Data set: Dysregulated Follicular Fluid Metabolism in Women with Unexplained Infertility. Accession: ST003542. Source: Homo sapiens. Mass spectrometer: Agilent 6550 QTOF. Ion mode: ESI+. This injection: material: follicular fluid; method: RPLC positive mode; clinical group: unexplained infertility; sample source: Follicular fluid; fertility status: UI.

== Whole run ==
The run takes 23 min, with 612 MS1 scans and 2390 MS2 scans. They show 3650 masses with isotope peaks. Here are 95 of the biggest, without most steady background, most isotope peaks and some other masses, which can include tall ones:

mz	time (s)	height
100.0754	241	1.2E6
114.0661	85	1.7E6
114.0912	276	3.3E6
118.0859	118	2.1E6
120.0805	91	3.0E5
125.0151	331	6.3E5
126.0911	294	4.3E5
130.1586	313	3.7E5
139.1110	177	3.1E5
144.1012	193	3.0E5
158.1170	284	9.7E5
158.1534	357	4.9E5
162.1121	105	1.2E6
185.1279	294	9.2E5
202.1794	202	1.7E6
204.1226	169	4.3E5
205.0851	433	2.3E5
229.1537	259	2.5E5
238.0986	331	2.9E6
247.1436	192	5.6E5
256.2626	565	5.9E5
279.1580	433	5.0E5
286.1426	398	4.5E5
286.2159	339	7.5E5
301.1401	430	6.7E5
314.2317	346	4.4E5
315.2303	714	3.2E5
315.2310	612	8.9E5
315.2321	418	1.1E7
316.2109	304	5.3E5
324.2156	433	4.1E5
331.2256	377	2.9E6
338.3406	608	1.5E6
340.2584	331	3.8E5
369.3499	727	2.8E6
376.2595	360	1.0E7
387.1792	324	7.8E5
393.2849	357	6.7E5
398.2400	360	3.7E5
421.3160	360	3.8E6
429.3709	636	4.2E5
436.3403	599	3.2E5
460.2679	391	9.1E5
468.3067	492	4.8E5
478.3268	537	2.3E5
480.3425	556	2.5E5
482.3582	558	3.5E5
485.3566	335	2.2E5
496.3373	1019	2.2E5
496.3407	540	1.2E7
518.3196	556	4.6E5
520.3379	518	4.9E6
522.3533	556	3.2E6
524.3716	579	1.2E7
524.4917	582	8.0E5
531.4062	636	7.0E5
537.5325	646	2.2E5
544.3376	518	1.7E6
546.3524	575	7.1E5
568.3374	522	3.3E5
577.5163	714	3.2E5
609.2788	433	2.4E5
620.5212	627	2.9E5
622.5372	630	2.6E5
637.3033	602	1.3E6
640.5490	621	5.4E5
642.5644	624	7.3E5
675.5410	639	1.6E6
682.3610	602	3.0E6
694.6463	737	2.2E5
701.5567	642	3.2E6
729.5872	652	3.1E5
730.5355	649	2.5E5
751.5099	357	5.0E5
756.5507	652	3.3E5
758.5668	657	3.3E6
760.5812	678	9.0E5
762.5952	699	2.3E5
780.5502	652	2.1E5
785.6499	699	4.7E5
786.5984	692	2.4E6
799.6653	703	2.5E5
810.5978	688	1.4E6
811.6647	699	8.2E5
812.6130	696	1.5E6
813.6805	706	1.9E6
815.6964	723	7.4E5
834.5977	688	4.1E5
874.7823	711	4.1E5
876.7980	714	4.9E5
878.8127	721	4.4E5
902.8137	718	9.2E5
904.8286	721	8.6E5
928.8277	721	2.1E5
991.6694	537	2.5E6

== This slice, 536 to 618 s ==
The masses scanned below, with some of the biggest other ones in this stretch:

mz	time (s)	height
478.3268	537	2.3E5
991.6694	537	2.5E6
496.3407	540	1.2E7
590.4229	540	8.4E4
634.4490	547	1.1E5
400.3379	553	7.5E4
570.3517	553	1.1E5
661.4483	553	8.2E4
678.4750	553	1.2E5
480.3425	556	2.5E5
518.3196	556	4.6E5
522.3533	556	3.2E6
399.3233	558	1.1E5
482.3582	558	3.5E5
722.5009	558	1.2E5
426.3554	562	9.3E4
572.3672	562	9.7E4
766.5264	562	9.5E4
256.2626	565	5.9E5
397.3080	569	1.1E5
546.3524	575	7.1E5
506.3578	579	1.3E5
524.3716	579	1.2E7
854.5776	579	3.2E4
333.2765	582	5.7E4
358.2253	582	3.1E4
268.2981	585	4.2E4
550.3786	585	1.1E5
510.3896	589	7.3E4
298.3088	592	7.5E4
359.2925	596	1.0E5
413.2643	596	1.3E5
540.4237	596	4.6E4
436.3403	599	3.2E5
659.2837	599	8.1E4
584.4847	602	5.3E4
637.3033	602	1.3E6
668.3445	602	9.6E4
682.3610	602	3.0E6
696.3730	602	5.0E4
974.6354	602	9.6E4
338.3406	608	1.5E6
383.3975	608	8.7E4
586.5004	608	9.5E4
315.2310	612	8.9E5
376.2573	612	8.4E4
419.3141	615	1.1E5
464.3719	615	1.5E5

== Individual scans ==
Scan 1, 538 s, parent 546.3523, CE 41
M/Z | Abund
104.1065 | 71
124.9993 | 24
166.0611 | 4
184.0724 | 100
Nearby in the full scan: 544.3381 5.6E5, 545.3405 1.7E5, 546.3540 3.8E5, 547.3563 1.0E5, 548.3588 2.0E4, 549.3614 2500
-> Lipid: LPC 20:3 (C28H52NO7P, [M+H]+).
Peaks:
184.0724 C5H15NO4P+
166.0611 C5H13NO3P+
124.9993 C2H6O4P+
104.1065 C5H14NO+

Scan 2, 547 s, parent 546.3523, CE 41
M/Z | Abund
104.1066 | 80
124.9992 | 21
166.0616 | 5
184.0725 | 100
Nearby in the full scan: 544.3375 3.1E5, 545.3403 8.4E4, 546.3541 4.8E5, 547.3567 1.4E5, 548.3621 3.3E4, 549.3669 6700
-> Fragments are those of a lysophosphatidylcholine. Mass fits LPC 20:3, C28H52NO7P, as [M+H]+.
Peaks:
184.0725 C5H15NO4P+
166.0616 C5H13NO3P+
124.9992 C2H6O4P+
104.1066 C5H14NO+

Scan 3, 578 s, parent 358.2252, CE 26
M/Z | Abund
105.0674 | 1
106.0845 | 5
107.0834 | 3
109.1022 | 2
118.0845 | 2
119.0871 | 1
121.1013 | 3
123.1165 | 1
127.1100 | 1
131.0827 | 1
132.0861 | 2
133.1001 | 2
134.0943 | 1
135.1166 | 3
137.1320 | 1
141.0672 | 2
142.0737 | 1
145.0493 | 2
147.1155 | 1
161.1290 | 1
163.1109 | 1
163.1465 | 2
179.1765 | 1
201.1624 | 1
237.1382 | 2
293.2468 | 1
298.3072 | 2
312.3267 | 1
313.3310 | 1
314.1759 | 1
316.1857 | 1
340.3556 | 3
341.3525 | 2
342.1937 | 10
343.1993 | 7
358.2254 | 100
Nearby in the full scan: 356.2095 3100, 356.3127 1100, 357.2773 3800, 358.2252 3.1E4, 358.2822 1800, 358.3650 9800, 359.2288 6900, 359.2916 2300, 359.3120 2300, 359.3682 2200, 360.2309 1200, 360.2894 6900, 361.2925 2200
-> Best ion formula, uncertain: C24H28N3+. This scan alone may not settle the call.

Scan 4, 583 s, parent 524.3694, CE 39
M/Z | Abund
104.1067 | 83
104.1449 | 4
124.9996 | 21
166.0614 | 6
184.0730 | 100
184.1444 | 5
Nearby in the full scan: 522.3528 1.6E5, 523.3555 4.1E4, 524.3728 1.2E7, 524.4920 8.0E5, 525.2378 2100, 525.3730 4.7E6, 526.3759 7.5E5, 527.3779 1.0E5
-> Fragments are those of a lysophosphatidylcholine. Mass fits LPC 18:0, C26H54NO7P, as [M+H]+.
Peaks:
184.0730 C5H15NO4P+
166.0614 C5H13NO3P+
124.9996 C2H6O4P+
104.1067 C5H14NO+

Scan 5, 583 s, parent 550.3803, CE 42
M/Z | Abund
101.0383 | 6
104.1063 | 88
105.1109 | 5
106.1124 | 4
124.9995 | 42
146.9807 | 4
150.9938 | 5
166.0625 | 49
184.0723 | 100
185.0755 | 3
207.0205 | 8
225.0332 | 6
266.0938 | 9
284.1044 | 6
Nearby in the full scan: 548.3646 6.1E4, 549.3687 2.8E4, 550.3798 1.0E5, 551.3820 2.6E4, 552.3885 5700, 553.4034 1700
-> Fragments with one fitting formula: 104.1063 C5H14NO+, 101.0383 C8H5+. Often a marker: 104.1063 (choline); isomers are possible.

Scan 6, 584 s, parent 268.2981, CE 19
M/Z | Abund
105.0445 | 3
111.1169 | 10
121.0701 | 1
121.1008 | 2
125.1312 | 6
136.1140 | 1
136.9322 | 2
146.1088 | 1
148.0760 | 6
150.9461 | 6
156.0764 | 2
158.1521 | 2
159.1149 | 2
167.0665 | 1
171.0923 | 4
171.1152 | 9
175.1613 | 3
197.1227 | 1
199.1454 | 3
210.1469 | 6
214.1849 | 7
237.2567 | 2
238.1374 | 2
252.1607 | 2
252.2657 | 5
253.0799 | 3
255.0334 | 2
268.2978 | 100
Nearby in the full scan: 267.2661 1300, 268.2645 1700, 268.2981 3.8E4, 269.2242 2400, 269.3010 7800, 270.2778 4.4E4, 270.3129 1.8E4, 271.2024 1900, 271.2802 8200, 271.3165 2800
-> Best ion formula, uncertain: C18H38N+.

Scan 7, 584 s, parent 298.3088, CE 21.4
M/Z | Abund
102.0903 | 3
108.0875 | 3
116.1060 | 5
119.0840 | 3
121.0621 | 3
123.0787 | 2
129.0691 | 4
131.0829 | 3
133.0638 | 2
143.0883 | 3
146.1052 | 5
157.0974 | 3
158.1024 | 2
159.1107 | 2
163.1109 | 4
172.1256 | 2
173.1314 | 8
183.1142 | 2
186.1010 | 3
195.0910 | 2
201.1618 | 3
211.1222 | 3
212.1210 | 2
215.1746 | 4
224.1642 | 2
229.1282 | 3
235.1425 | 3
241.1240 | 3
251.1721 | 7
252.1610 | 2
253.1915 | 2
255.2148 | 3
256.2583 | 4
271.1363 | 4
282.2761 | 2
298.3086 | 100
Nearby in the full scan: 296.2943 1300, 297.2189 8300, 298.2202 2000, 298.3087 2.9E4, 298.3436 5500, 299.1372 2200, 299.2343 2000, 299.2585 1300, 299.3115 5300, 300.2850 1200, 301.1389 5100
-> Best ion formula, uncertain: C19H40NO+.

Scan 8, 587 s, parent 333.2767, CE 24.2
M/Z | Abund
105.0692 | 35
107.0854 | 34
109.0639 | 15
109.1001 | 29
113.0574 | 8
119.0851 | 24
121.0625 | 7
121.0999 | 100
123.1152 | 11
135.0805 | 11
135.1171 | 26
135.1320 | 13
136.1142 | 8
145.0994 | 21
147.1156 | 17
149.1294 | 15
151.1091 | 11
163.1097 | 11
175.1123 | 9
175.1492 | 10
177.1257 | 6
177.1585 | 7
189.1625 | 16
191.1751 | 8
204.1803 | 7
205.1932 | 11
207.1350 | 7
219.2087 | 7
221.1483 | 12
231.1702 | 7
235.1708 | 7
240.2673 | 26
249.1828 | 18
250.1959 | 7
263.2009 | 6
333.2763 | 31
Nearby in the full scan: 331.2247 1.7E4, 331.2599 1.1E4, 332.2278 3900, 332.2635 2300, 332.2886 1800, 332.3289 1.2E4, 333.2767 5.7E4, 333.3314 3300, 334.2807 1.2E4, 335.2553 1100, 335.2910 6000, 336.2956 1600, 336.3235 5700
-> Tentatively the lipid FA 22:4 (C22H36O2, [M+H]+).
Peaks:
333.2763 precursor
249.1828 C16H25O2+ (C6H12 lost)
219.2087 C16H27+
205.1932 C15H25+
189.1625 C14H21+
177.1257 C12H17O+
147.1156 C11H15+
145.0994 C11H13+
135.0805 C9H11O+
123.1152 C9H15+
121.0999 C9H13+
119.0851 C9H11+
109.1001 C8H13+
109.0639 C7H9O+
107.0854 C8H11+
105.0692 C8H9+

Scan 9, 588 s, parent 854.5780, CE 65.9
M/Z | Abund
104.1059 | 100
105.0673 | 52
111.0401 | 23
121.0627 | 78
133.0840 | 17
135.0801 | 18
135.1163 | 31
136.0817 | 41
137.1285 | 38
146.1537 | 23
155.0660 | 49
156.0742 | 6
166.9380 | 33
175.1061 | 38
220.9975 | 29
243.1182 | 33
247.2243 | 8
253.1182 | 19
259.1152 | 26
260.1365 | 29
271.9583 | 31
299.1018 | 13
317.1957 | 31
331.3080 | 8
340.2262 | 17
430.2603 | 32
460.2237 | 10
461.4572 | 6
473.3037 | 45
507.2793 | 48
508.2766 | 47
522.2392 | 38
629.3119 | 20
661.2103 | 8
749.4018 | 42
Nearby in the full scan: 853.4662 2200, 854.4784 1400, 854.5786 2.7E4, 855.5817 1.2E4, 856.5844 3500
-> Fragments with one fitting formula: 146.1537 C8H20NO+, 135.1163 C10H15+, 135.0801 C9H11O+, 104.1059 C5H14NO+. Often a marker: 104.1059 (choline); isomers are possible.

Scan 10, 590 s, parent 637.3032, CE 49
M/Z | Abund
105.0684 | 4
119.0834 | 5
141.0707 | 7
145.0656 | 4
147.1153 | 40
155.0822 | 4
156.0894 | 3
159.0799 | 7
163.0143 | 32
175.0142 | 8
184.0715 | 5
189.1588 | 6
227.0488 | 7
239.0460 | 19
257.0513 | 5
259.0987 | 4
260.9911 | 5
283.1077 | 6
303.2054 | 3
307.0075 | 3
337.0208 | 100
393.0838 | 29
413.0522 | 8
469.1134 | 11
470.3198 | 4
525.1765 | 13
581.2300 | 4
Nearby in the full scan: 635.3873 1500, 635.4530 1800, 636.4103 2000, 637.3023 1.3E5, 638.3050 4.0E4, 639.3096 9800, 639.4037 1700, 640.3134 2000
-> Best ion formula, uncertain: C33H51O8P2+.
Peaks:
525.1765 C25H35O8P2+
469.1134 C21H27O8P2+
413.0522 C17H19O8P2+
393.0838 C15H23O8P2+
337.0208 C11H15O8P2+
283.1077 C14H20O4P+
260.9911 C5H11O8P2+
239.0460 C11H12O4P+
175.0142 C6H8O4P+
163.0143 C5H8O4P+
159.0799 C11H11O+
155.0822 C5H16O3P+
147.1153 C11H15+
105.0684 C8H9+
Structure candidates for C33H50O8P2 [M+H]+, most likely first:
CC(C)(C)c1ccc(OP2(=O)OCC3(CO2)COP(=O)(Oc2ccc(C(C)(C)C)cc2C(C)(C)C)OC3)c(C(C)(C)C)c1, p=26%
CC(C)(C)c1cccc(C(C)(C)C)c1OP1(=O)OCC2(CO1)COP(=O)(Oc1c(C(C)(C)C)cccc1C(C)(C)C)OC2 (in silico), p=7%
none of these, p=67%

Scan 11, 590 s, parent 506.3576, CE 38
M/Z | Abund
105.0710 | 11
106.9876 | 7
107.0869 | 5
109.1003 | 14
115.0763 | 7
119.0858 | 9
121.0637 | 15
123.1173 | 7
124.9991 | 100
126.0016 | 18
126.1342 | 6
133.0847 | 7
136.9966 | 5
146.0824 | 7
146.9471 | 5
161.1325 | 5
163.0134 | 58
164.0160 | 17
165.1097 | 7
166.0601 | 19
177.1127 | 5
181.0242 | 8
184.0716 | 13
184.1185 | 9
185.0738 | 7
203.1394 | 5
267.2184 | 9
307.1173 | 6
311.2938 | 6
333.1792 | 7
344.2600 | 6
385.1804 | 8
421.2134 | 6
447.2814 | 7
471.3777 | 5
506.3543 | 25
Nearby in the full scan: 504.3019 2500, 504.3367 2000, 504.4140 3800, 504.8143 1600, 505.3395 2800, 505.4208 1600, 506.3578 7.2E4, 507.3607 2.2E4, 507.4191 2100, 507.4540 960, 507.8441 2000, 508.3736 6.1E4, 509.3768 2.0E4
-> Tentatively the lipid LPC O-18:2 (C26H52NO6P, [M+H]+). This scan alone may not settle the call.
Peaks:
506.3543 precursor
333.1792 C16H30O5P+
311.2938 C20H39O2+
184.0716 C5H15NO4P+
181.0242 C5H10O5P+
161.1325 C12H17+
146.9471 C3O5P+
124.9991 C2H6O4P+
121.0637 C8H9O+
119.0858 C9H11+
109.1003 C8H13+

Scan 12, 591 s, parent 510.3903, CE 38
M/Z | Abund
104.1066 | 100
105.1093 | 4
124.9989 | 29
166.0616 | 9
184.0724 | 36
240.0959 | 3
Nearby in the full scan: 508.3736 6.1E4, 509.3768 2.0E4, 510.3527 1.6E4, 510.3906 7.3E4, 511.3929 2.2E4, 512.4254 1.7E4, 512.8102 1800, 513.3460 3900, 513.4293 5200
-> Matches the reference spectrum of LPC O-18:0: C26H56NO6P, ion [M+H]+. (ether lysophosphatidylcholine).
Peaks:
184.0724 C5H15NO4P+
124.9989 C2H6O4P+
104.1066 C5H14NO+

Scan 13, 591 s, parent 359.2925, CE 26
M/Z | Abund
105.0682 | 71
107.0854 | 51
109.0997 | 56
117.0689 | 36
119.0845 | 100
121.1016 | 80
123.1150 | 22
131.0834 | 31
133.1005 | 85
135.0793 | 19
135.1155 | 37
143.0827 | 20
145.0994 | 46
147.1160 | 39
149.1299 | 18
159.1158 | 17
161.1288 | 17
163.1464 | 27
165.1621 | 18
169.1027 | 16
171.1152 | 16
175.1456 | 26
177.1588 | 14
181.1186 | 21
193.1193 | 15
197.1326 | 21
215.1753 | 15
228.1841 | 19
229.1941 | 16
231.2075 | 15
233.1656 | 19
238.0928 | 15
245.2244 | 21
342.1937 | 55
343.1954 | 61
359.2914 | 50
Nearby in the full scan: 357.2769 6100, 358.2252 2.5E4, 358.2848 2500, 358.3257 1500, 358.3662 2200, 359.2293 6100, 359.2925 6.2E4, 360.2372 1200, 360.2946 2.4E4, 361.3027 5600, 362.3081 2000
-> Tentatively the lipid FA 24:5 (C24H38O2, [M+H]+). This scan alone may not settle the call.
Peaks:
359.2914 precursor
245.2244 C18H29+
229.1941 C17H25+
171.1152 C13H15+
165.1621 C12H21+
163.1464 C12H19+
159.1158 C12H15+
147.1160 C11H15+
145.0994 C11H13+
135.1155 C10H15+
135.0793 C9H11O+
133.1005 C10H13+
119.0845 C9H11+
117.0689 C9H9+
109.0997 C8H13+
107.0854 C8H11+

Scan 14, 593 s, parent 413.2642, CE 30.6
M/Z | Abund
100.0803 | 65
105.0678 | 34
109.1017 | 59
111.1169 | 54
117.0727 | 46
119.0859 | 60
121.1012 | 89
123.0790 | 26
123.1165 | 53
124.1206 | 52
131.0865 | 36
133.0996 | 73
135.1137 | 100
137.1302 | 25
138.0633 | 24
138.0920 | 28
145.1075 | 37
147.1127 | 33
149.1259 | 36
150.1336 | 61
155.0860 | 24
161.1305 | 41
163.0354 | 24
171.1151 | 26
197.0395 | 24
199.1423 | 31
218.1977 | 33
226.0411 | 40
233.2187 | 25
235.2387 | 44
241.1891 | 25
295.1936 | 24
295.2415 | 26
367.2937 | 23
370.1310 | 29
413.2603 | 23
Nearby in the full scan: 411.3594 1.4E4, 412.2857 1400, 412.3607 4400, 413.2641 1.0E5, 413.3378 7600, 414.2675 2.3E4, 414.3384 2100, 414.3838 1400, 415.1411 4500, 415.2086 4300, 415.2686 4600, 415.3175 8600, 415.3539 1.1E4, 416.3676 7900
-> Best ion formula, uncertain: C24H38NaO4+. This scan alone may not settle the call.

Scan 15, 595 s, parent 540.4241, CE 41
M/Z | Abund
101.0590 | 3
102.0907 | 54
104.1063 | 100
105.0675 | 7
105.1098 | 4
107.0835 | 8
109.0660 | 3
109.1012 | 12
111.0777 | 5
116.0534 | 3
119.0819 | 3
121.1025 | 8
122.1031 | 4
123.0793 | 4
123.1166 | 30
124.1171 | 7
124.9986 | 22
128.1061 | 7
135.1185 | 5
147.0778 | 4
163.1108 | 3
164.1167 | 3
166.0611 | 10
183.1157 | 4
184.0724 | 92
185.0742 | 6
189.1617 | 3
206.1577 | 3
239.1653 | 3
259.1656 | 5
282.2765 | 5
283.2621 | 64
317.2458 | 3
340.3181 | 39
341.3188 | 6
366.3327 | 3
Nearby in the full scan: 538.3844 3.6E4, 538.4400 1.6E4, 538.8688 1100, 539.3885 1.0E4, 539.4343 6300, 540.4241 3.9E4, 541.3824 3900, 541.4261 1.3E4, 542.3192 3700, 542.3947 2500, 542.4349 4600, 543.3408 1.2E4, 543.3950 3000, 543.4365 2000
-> Fragments with one fitting formula: 128.1061 C7H14NO+, 123.1166 C9H15+, 109.1012 C8H13+, 104.1063 C5H14NO+, 102.0907 C5H12NO+. Often a marker: 104.1063 (choline); isomers are possible.

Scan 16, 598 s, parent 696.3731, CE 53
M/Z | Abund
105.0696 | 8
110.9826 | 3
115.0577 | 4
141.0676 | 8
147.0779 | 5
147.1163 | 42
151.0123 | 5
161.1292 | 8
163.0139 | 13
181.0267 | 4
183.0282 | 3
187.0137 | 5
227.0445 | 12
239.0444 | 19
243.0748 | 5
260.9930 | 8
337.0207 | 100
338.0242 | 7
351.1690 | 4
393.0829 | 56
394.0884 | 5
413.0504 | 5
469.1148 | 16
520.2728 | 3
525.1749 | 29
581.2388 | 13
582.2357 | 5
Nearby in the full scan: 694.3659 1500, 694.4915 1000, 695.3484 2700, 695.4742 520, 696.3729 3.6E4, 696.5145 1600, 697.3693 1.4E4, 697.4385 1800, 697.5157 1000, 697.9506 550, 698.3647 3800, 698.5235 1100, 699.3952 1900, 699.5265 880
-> Fragments with one fitting formula: 147.1163 C11H15+, 105.0696 C8H9+.

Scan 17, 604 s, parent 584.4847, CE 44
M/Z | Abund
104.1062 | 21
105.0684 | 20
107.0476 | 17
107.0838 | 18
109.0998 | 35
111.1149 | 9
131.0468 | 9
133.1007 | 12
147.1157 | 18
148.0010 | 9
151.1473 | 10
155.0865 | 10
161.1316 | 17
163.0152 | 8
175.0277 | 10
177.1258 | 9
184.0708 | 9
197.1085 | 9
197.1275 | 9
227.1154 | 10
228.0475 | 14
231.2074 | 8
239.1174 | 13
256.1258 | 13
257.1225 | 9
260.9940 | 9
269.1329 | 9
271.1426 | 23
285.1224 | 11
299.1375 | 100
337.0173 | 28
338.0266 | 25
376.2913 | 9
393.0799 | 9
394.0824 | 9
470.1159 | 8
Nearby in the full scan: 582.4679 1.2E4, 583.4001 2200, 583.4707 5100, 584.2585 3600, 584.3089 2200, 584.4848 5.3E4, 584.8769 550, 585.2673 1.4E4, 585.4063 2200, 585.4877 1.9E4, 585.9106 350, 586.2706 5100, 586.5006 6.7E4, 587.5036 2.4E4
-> Fragments with one fitting formula: 161.1316 C12H17+, 151.1473 C11H19+, 147.1157 C11H15+, 133.1007 C10H13+, 109.0998 C8H13+, 104.1062 C5H14NO+. Often a marker: 104.1062 (choline); isomers are possible.

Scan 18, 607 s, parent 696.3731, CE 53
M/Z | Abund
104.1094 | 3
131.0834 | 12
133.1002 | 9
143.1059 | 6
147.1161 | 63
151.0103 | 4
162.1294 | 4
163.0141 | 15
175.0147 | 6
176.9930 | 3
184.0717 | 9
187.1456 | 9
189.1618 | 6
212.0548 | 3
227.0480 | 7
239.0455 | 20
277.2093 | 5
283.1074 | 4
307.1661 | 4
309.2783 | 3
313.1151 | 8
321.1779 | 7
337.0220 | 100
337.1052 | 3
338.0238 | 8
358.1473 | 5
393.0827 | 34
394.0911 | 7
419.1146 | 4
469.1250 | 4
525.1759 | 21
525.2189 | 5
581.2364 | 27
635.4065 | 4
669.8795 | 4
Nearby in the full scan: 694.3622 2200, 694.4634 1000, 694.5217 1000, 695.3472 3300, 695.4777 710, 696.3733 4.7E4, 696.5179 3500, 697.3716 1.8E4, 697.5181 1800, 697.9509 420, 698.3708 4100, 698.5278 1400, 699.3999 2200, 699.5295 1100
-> Fragments with one fitting formula: 147.1161 C11H15+, 143.1059 C8H15O2+, 133.1002 C10H13+.

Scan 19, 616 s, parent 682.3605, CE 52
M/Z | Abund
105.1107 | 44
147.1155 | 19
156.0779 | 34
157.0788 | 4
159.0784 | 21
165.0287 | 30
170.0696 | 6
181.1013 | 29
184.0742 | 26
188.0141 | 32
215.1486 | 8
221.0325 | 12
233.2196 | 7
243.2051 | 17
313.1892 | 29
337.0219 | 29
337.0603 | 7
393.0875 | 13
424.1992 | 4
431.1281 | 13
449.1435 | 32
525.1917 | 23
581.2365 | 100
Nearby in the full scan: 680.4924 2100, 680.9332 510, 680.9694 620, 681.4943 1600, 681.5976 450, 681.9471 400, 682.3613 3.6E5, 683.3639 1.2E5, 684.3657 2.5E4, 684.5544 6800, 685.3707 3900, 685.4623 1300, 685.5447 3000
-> Fragments with one fitting formula: 170.0696 C10H8N3+, 147.1155 C11H15+.

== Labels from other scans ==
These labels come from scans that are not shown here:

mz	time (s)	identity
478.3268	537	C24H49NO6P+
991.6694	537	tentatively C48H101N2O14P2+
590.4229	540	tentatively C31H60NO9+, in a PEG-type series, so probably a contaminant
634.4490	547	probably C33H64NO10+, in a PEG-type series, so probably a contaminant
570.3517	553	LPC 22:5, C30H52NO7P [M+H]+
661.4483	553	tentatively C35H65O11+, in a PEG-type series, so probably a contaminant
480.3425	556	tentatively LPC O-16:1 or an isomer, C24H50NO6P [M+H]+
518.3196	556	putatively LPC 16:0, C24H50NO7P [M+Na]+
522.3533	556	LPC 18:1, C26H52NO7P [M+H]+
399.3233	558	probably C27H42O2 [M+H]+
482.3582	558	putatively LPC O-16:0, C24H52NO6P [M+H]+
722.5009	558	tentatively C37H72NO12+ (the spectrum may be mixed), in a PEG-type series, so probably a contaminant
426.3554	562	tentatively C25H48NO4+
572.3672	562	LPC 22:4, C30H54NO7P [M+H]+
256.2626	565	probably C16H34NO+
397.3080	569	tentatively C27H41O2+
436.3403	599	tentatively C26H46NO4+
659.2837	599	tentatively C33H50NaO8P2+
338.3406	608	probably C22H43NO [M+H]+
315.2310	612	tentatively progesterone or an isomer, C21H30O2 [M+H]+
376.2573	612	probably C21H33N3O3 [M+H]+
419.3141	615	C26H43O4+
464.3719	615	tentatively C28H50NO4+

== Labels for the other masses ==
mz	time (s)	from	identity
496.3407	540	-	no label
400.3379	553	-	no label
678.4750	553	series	likely an ethoxylated polymer, in a series 44.026 Da apart in neutral mass
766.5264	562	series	likely an ethoxylated polymer, in a series 44.026 Da apart in neutral mass
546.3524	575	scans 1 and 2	LPC 20:3, C28H52NO7P [M+H]+
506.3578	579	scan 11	tentatively LPC O-18:2, C26H52NO6P [M+H]+
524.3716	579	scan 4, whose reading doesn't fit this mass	no label
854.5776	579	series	likely an ethoxylated polymer, in a series 44.026 Da apart in neutral mass
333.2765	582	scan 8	tentatively FA 22:4, C22H36O2 [M+H]+
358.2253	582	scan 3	tentatively C24H28N3+
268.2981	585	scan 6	tentatively C18H38N+
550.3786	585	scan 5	no label
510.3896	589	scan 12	putatively LPC O-18:0, C26H56NO6P [M+H]+
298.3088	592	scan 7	tentatively C19H40NO+
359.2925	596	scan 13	tentatively FA 24:5, C24H38O2 [M+H]+
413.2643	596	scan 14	tentatively C24H38NaO4+
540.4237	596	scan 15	no label
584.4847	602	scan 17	no label
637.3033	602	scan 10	tentatively C33H51O8P2+
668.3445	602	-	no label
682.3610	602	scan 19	no label
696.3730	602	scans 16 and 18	no label
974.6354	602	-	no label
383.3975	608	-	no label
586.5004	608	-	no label